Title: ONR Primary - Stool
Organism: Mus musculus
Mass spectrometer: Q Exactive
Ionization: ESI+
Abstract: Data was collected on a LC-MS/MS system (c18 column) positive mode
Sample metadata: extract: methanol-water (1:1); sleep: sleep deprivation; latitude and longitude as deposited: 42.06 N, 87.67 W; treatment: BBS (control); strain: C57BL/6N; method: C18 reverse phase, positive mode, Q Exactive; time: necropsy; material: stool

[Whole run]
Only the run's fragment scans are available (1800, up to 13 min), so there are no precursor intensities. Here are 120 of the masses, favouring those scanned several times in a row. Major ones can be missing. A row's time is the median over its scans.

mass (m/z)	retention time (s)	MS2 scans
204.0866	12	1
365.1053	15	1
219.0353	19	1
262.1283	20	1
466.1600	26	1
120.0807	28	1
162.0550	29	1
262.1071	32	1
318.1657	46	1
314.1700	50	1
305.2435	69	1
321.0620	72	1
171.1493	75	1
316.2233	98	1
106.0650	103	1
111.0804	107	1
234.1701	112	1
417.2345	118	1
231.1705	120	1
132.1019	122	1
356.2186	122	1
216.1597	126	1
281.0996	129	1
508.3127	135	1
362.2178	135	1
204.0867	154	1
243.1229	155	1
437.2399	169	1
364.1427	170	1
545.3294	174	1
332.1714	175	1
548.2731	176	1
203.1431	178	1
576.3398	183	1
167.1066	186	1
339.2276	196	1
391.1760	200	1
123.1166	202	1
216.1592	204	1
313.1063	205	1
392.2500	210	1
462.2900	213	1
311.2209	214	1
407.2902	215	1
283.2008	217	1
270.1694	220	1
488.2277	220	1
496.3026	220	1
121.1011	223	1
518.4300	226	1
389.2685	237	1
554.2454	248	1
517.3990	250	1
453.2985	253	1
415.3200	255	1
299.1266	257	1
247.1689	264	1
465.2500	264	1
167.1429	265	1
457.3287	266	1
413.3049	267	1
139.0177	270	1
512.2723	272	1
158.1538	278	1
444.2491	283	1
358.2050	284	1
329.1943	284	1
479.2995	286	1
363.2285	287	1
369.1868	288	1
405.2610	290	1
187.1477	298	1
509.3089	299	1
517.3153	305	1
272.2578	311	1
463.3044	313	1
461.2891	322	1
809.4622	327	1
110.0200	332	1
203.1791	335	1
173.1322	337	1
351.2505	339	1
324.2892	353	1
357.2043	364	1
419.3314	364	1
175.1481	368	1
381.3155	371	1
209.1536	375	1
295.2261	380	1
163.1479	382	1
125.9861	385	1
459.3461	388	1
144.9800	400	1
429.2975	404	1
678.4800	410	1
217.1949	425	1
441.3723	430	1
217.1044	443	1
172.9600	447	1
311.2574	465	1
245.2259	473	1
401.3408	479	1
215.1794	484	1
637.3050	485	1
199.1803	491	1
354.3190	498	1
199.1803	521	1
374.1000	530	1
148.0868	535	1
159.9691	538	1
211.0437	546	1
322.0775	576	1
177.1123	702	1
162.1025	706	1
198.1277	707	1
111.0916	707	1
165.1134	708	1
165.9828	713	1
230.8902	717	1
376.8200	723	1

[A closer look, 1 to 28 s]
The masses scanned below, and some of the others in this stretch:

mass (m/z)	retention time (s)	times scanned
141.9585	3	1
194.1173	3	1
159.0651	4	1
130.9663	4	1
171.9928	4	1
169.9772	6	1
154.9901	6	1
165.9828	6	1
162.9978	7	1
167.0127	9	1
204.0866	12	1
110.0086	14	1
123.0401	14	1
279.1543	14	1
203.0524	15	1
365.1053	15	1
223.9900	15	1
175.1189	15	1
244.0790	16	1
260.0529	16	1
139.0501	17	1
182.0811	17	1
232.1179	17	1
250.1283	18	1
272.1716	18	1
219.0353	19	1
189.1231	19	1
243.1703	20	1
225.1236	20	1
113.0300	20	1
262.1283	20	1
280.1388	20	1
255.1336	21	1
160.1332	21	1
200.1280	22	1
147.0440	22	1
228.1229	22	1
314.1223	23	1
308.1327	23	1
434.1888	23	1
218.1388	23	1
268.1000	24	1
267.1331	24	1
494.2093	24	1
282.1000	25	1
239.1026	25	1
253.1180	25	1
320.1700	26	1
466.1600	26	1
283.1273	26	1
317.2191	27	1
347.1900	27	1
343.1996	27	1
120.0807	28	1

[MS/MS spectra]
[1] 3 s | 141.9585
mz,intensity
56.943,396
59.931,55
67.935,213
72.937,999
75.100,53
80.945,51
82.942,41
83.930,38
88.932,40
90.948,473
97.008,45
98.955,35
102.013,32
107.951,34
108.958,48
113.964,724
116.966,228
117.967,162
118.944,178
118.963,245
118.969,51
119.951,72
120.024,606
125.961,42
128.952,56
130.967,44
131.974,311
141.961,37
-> Reads as inorganic or metal-containing ion. Estimated probability 0.80.

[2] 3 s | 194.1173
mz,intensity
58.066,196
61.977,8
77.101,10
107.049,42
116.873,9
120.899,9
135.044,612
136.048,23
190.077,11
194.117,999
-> [M]+ of C11H16NO2; a weak lead is (4-carboxyphenyl)methyl-trimethylazanium, C[N+](C)(C)Cc1ccc(C(=O)O)cc1 or something close to it. Estimated probability 0.52.
Structure candidates for C11H16NO2 [M]+, most likely first: (4-carboxyphenyl)methyl-trimethylazanium, C[N+](C)(C)Cc1ccc(C(=O)O)cc1 (0.35) | (3-carboxyphenyl)methyl-trimethylazanium, C[N+](C)(C)Cc1cccc(C(=O)O)c1 (0.06) | other (0.59)
Assigned peaks: 194.117 = C11H16NO2+ precursor | 135.044 = C8H7O2+ loss of C3H9N | 107.049 = C7H7O+ loss of C4H9NO | 58.066 = C3H8N+ loss of C8H8O2

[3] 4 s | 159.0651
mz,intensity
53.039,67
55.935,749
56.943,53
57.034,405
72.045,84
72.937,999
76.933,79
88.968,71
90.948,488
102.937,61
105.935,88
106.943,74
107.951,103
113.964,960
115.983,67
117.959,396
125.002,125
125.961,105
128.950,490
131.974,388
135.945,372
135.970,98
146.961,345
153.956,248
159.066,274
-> Reads as inorganic or metal-containing ion. This scan alone may not settle the call. Estimated probability 0.78.

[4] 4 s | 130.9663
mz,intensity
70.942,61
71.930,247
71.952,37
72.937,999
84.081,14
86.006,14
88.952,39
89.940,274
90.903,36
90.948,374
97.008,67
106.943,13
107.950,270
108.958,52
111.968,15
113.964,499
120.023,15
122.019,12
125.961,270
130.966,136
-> Reads as inorganic or metal-containing ion. Estimated probability 0.80.

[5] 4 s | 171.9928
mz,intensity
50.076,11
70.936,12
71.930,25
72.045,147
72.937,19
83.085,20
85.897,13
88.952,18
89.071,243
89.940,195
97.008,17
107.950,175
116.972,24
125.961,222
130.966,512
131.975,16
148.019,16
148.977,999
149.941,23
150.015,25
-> Reads as inorganic or metal-containing ion. Estimated probability 0.80.

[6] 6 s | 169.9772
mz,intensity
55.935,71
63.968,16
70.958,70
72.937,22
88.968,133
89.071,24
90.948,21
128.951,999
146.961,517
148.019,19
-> Reads as inorganic or metal-containing ion. Estimated probability 0.80.

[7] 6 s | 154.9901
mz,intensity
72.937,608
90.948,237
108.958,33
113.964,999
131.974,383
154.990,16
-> Reads as inorganic or metal-containing ion. Estimated probability 0.80.

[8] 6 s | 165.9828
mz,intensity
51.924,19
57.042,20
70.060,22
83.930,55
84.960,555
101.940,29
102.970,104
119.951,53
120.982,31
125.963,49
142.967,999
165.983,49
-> Reads as inorganic or metal-containing ion. Estimated probability 0.80.

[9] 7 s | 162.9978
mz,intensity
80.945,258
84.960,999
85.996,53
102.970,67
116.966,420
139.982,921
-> Reads as inorganic or metal-containing ion. Estimated probability 0.80.

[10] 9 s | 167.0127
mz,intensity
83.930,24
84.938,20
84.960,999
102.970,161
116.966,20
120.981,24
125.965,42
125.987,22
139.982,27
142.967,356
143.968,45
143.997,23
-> Reads as calcium adduct ion (CaC5H7N2O2+). Estimated probability 0.86.

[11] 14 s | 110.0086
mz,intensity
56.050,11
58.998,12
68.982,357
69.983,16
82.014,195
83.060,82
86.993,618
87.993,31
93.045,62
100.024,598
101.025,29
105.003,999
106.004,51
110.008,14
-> Reads as magnesium adduct ion (MgC3H4NO2+). Estimated probability 0.96.

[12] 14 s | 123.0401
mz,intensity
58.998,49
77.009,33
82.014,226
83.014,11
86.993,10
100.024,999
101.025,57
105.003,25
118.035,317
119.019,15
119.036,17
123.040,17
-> Reads as magnesium adduct ion (MgC4H7N2O+). Estimated probability 0.89.

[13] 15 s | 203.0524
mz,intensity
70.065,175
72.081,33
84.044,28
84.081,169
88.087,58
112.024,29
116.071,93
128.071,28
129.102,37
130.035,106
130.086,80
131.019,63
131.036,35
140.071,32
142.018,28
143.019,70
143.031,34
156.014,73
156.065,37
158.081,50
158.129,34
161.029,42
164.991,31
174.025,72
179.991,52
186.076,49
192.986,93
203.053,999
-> Neutral losses: C2H4O2 to 143.031. Small ions: 84.044 C4H6NO+. Commonly read as 84.044 (glutamate or glutamine fragment), though other structures fit.

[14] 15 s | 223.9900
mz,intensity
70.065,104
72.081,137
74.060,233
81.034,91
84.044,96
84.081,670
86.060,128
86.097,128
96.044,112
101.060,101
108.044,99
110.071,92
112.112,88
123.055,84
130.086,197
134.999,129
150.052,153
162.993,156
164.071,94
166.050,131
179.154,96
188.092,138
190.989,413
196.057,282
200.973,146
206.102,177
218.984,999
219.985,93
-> Unassigned.

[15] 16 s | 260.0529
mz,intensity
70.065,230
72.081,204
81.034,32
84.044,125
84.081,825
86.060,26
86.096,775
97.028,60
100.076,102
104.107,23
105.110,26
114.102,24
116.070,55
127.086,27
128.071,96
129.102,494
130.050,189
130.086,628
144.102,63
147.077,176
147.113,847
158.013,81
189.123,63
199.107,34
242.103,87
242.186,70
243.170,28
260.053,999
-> Tentative composition C6H15NO8P+. This spectrum alone may not be enough to confirm it. Estimated probability 0.75.
Structure candidates for C6H14NO8P [M+H]+, most likely first: glycero-3-phosphoserine, NC(COP(=O)(O)OCC(O)CO)C(=O)O (0.46) | other (0.54)
Assigned peaks: 260.053 = C6H15NO8P+ precursor | 130.086 = C6H12NO2+ loss of H3O6P | 130.050 = C5H8NO3+ | 128.071 = C6H10NO2+ | 116.070 = C5H10NO2+ loss of CH5O6P | 100.076 = C5H10NO+ loss of CH5O7P | 97.028 = C5H5O2+ | 86.096 = C5H12N+ loss of CH3O8P | 84.081 = C5H10N+ loss of CH5O8P | 84.044 = C4H6NO+ | 72.081 = C4H10N+ loss of C2H5O8P | 70.065 = C4H8N+ loss of C2H7O8P

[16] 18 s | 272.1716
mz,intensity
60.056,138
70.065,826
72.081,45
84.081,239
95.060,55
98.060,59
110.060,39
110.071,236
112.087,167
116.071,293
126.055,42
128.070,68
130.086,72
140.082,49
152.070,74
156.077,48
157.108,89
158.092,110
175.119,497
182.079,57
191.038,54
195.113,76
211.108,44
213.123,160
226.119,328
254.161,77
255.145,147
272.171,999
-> Ion C11H22N5O3+, likely [M+H]+ of C11H21N5O3; structure open. Estimated probability 0.98.
Structure candidates for C11H21N5O3 [M+H]+, most likely first: NC(N)=NCCCC(N)C(=O)N1CCCC1C(=O)O (0.10) | Prolylarginine, N=C(N)NCCCC(NC(=O)C1CCCN1)C(=O)O (0.04) | other (0.86)
Assigned peaks: 272.171 = C11H22N5O3+ precursor | 255.145 = C11H19N4O3+ loss of NH3 | 254.161 = C11H20N5O2+ loss of H2O | 226.119 = C10H16N3O3+ loss of CH6N2 | 213.123 = C10H17N2O3+ loss of CH5N3 | 211.108 = C10H15N2O3+ loss of CH7N3 | 195.113 = C10H15N2O2+ loss of CH7N3O | 175.119 = C6H15N4O2+ loss of C5H7NO | 158.092 = C6H12N3O2+ loss of C5H10N2O | 157.108 = C6H13N4O+ loss of C5H9NO2 | 156.077 = C6H10N3O2+ loss of C5H12N2O | 152.070 = C8H10NO2+ loss of C3H12N4O | 140.082 = C6H10N3O+ loss of C5H12N2O2 | 130.086 = C6H12NO2+ loss of C5H10N4O | 128.070 = C6H10NO2+ loss of C5H12N4O | 126.055 = C6H8NO2+ loss of C5H14N4O | 116.071 = C5H10NO2+ loss of C6H12N4O | 112.087 = C5H10N3+ loss of C6H12N2O3 | 110.071 = C5H8N3+ loss of C6H14N2O3 | 110.060 = C6H8NO+ loss of C5H14N4O2 | 98.060 = C5H8NO+ loss of C6H14N4O2 | 95.060 = C5H7N2+ loss of C6H15N3O3 | 84.081 = C5H10N+ loss of C6H12N4O3 | 72.081 = C4H10N+ | 70.065 = C4H8N+

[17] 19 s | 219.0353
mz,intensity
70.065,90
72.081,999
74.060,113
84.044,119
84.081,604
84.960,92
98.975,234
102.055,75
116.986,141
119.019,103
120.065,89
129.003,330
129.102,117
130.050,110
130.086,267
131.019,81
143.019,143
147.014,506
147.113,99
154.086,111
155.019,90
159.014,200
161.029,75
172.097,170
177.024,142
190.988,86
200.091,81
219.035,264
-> Neutral losses: C2H2O to 177.024, C2H4O2 to 159.014.

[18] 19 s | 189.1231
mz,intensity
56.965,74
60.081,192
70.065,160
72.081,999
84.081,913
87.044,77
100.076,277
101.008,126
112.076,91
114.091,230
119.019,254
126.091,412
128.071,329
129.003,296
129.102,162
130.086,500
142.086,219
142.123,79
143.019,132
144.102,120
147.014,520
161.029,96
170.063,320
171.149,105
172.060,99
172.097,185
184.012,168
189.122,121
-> Ion C8H17N2O3+, likely [M+H]+ of C8H16N2O3; structure open. Estimated probability 0.86. Likely class: Carboxylic acids and derivatives.
Structure candidates for C8H16N2O3 [M+H]+, most likely first: N-alpha-acetyllysine, CC(=O)NC(CCCCN)C(=O)O (0.26) | CC(=O)NCCCC(C)(N)C(=O)O (in silico) (0.03) | other (0.71)
Assigned peaks: 189.122 = C8H17N2O3+ precursor | 172.097 = C8H14NO3+ loss of NH3 | 144.102 = C7H14NO2+ loss of CH3NO | 142.086 = C7H12NO2+ loss of CH5NO | 130.086 = C6H12NO2+ loss of C2H5NO | 129.102 = C6H13N2O+ loss of C2H4O2 | 128.071 = C6H10NO2+ loss of C2H7NO | 126.091 = C7H12NO+ loss of CH5NO2 | 114.091 = C6H12NO+ loss of C2H5NO2 | 112.076 = C6H10NO+ loss of C2H7NO2 | 100.076 = C5H10NO+ loss of C3H7NO2 | 87.044 = C4H7O2+ loss of C4H10N2O | 84.081 = C5H10N+ loss of C3H7NO3 | 72.081 = C4H10N+ loss of C4H7NO3 | 70.065 = C4H8N+ loss of C4H9NO3 | 60.081 = C3H10N+ loss of C5H7NO3

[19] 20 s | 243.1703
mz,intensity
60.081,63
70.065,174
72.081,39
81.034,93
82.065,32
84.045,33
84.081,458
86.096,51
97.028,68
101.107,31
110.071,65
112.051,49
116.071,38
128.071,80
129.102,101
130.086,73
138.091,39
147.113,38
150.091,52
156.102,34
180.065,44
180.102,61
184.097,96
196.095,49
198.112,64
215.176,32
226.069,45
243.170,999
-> Tentative composition C12H23N2O3+. Estimated probability 0.81.
Assigned peaks: 243.170 = C12H23N2O3+ precursor | 215.176 = C11H23N2O2+ loss of CO | 198.112 = C10H16NO3+ loss of C2H7N | 184.097 = C9H14NO3+ loss of C3H9N | 180.102 = C10H14NO2+ | 156.102 = C8H14NO2+ loss of C4H9NO | 150.091 = C9H12NO+ | 147.113 = C6H15N2O2+ loss of C6H8O | 138.091 = C8H12NO+ loss of C4H11NO2 | 130.086 = C6H12NO2+ loss of C6H11NO | 129.102 = C6H13N2O+ loss of C6H10O2 | 128.071 = C6H10NO2+ loss of C6H13NO | 116.071 = C5H10NO2+ loss of C7H13NO | 101.107 = C5H13N2+ loss of C7H10O3 | 97.028 = C5H5O2+ loss of C7H18N2O | 86.096 = C5H12N+ loss of C7H11NO3 | 84.081 = C5H10N+ loss of C7H13NO3 | 84.045 = C4H6NO+ loss of C8H17NO2 | 82.065 = C5H8N+ loss of C7H15NO3 | 81.034 = C5H5O+ loss of C7H18N2O2 | 72.081 = C4H10N+ loss of C8H13NO3 | 70.065 = C4H8N+ loss of C8H15NO3 | 60.081 = C3H10N+ loss of C9H13NO3

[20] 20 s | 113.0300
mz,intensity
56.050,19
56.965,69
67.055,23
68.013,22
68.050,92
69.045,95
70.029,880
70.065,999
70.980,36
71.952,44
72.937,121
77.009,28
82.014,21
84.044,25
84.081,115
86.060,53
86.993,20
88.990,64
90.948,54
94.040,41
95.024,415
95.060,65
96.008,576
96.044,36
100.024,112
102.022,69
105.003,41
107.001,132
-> Small ions: 68.050 C4H6N+.

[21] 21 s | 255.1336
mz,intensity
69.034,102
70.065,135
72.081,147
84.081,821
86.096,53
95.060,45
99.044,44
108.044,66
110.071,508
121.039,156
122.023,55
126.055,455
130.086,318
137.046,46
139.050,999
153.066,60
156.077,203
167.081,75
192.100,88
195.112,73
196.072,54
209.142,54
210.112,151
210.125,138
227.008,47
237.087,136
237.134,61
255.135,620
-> Ion C12H19N2O4+, likely [M+H]+ of C12H18N2O4; structure open. Estimated probability 0.72. Likely class: Carboxylic acids and derivatives.
Structure candidates for C12H18N2O4 [M+H]+, most likely first: Pyridosine, Cc1cc(=O)c(O)cn1CCCCC(N)C(=O)O (0.17) | Furosine, NC(CCCCNCC(=O)c1ccco1)C(=O)O (0.06) | other (0.77)
Assigned peaks: 255.135 = C12H19N2O4+ precursor | 210.112 = C11H16NO3+ loss of CH3NO | 195.112 = C10H15N2O2+ loss of C2H4O2 | 167.081 = C8H11N2O2+ loss of C4H8O2 | 153.066 = C7H9N2O2+ loss of C5H10O2 | 139.050 = C6H7N2O2+ loss of C6H12O2 | 130.086 = C6H12NO2+ loss of C6H7NO2 | 126.055 = C6H8NO2+ loss of C6H11NO2 | 122.023 = C6H4NO2+ loss of C6H15NO2 | 121.039 = C6H5N2O+ loss of C6H14O3 | 108.044 = C6H6NO+ loss of C6H13NO3 | 99.044 = C5H7O2+ loss of C7H12N2O2 | 95.060 = C5H7N2+ loss of C7H12O4 | 86.096 = C5H12N+ loss of C7H7NO4 | 84.081 = C5H10N+ loss of C7H9NO4 | 72.081 = C4H10N+ loss of C8H9NO4 | 70.065 = C4H8N+ loss of C8H11NO4 | 69.034 = C4H5O+ loss of C8H14N2O3

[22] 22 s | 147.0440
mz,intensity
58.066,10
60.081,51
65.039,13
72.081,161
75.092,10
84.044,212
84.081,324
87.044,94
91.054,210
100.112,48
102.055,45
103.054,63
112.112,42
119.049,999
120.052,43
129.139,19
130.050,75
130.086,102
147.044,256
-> Neutral losses: CO to 119.049. Small ions: 103.054 C8H7+, 91.054 C7H7+, 84.081 C5H10N+, 84.044 C4H6NO+, 72.081 C4H10N+. Commonly read as 91.054 (benzyl or tropylium), 84.081 (lysine or pipecolate immonium), 84.044 (glutamate or glutamine fragment), though other structures fit.

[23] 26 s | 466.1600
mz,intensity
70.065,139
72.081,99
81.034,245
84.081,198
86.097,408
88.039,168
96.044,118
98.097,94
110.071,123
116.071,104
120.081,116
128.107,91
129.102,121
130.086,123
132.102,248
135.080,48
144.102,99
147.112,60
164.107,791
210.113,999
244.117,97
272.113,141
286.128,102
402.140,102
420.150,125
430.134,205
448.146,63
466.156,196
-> Formula candidates: C24H24N3O7+ 0.75. The first would be C24H23N3O7 as [M+H]+. Under C24H24N3O7+: fragments: 272.113 C12H18NO6+, 210.113 C11H16NO3+, 164.107 C10H14NO+, 147.112 C6H15N2O2+, 144.102 C7H14NO2+, 135.080 C9H11O+, 132.102 C6H14NO2+, 130.086 C6H12NO2+, 129.102 C6H13N2O+, 128.107 C7H14NO+, 120.081 C8H10N+, 116.071 C5H10NO2+, 110.071 C5H8N3+, 98.097 C6H12N+, 96.044 C5H6NO+, 88.039 C3H6NO2+, 86.097 C5H12N+, 84.081 C5H10N+, 81.034 C5H5O+, 72.081 C4H10N+, 70.065 C4H8N+.

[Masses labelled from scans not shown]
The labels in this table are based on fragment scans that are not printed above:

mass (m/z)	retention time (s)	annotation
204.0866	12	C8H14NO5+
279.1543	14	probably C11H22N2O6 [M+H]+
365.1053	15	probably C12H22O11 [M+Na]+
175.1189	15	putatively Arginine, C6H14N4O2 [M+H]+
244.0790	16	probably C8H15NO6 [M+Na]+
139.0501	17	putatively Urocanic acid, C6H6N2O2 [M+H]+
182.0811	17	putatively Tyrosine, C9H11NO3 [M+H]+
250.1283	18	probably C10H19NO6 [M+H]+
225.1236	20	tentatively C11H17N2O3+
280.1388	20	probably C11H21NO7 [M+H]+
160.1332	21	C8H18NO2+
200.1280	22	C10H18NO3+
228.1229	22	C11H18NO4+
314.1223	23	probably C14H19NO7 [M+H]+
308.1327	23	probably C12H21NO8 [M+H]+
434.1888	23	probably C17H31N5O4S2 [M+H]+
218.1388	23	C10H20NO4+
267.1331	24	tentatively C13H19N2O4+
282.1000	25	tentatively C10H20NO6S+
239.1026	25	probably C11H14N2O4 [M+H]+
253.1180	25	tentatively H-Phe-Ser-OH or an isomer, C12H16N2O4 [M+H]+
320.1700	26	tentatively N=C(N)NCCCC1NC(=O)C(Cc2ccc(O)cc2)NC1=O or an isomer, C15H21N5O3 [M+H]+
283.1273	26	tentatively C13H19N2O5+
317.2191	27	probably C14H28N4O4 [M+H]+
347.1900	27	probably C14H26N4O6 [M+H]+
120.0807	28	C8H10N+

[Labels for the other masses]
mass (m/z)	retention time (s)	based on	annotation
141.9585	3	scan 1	probably an inorganic or metal-containing ion
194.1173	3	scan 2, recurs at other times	tentatively (4-carboxyphenyl)methyl-trimethylazanium or an isomer, C11H16NO2 [M]+, usually a lab contaminant (perhaps background, or a peak's tail)
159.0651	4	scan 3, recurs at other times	probably an inorganic or metal-containing ion (perhaps background, or a peak's tail)
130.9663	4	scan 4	probably an inorganic or metal-containing ion
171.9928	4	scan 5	probably an inorganic or metal-containing ion
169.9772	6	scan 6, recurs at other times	probably an inorganic or metal-containing ion (perhaps background, or a peak's tail)
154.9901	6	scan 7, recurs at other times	probably an inorganic or metal-containing ion (perhaps background, or a peak's tail)
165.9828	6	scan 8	probably an inorganic or metal-containing ion
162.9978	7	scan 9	probably an inorganic or metal-containing ion
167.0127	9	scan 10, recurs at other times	probably a calcium adduct ion (perhaps background, or a peak's tail)
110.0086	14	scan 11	probably a magnesium adduct ion
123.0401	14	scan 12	probably a magnesium adduct ion
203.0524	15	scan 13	unknown
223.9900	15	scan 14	unknown
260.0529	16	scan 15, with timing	tentatively C6H15NO8P+, though it may just be [M+K]+ of the molecule that gives 244.0790 (C8H15NO6)
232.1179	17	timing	probably [M+H-H2O]+ of the molecule that gives 250.1283 (C10H19NO6)
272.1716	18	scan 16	probably C11H21N5O3 [M+H]+
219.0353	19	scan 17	unknown
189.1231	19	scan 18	probably C8H16N2O3 [M+H]+
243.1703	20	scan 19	tentatively C12H23N2O3+
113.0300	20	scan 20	unknown
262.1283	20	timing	probably [M+H-H2O]+ of the molecule that gives 280.1388 (C11H21NO7)
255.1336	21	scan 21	probably C12H18N2O4 [M+H]+
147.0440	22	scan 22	unknown
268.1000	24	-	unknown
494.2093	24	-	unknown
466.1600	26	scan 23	unknown
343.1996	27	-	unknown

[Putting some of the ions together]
- At 18 s, 2 masses probably come from one molecule, C10H19NO6: 250.1283 [M+H]+ and 232.1179 [M+H-H2O]+.
- At 20 s, 2 masses probably come from one molecule, C11H21NO7: 280.1388 [M+H]+ and 262.1283 [M+H-H2O]+.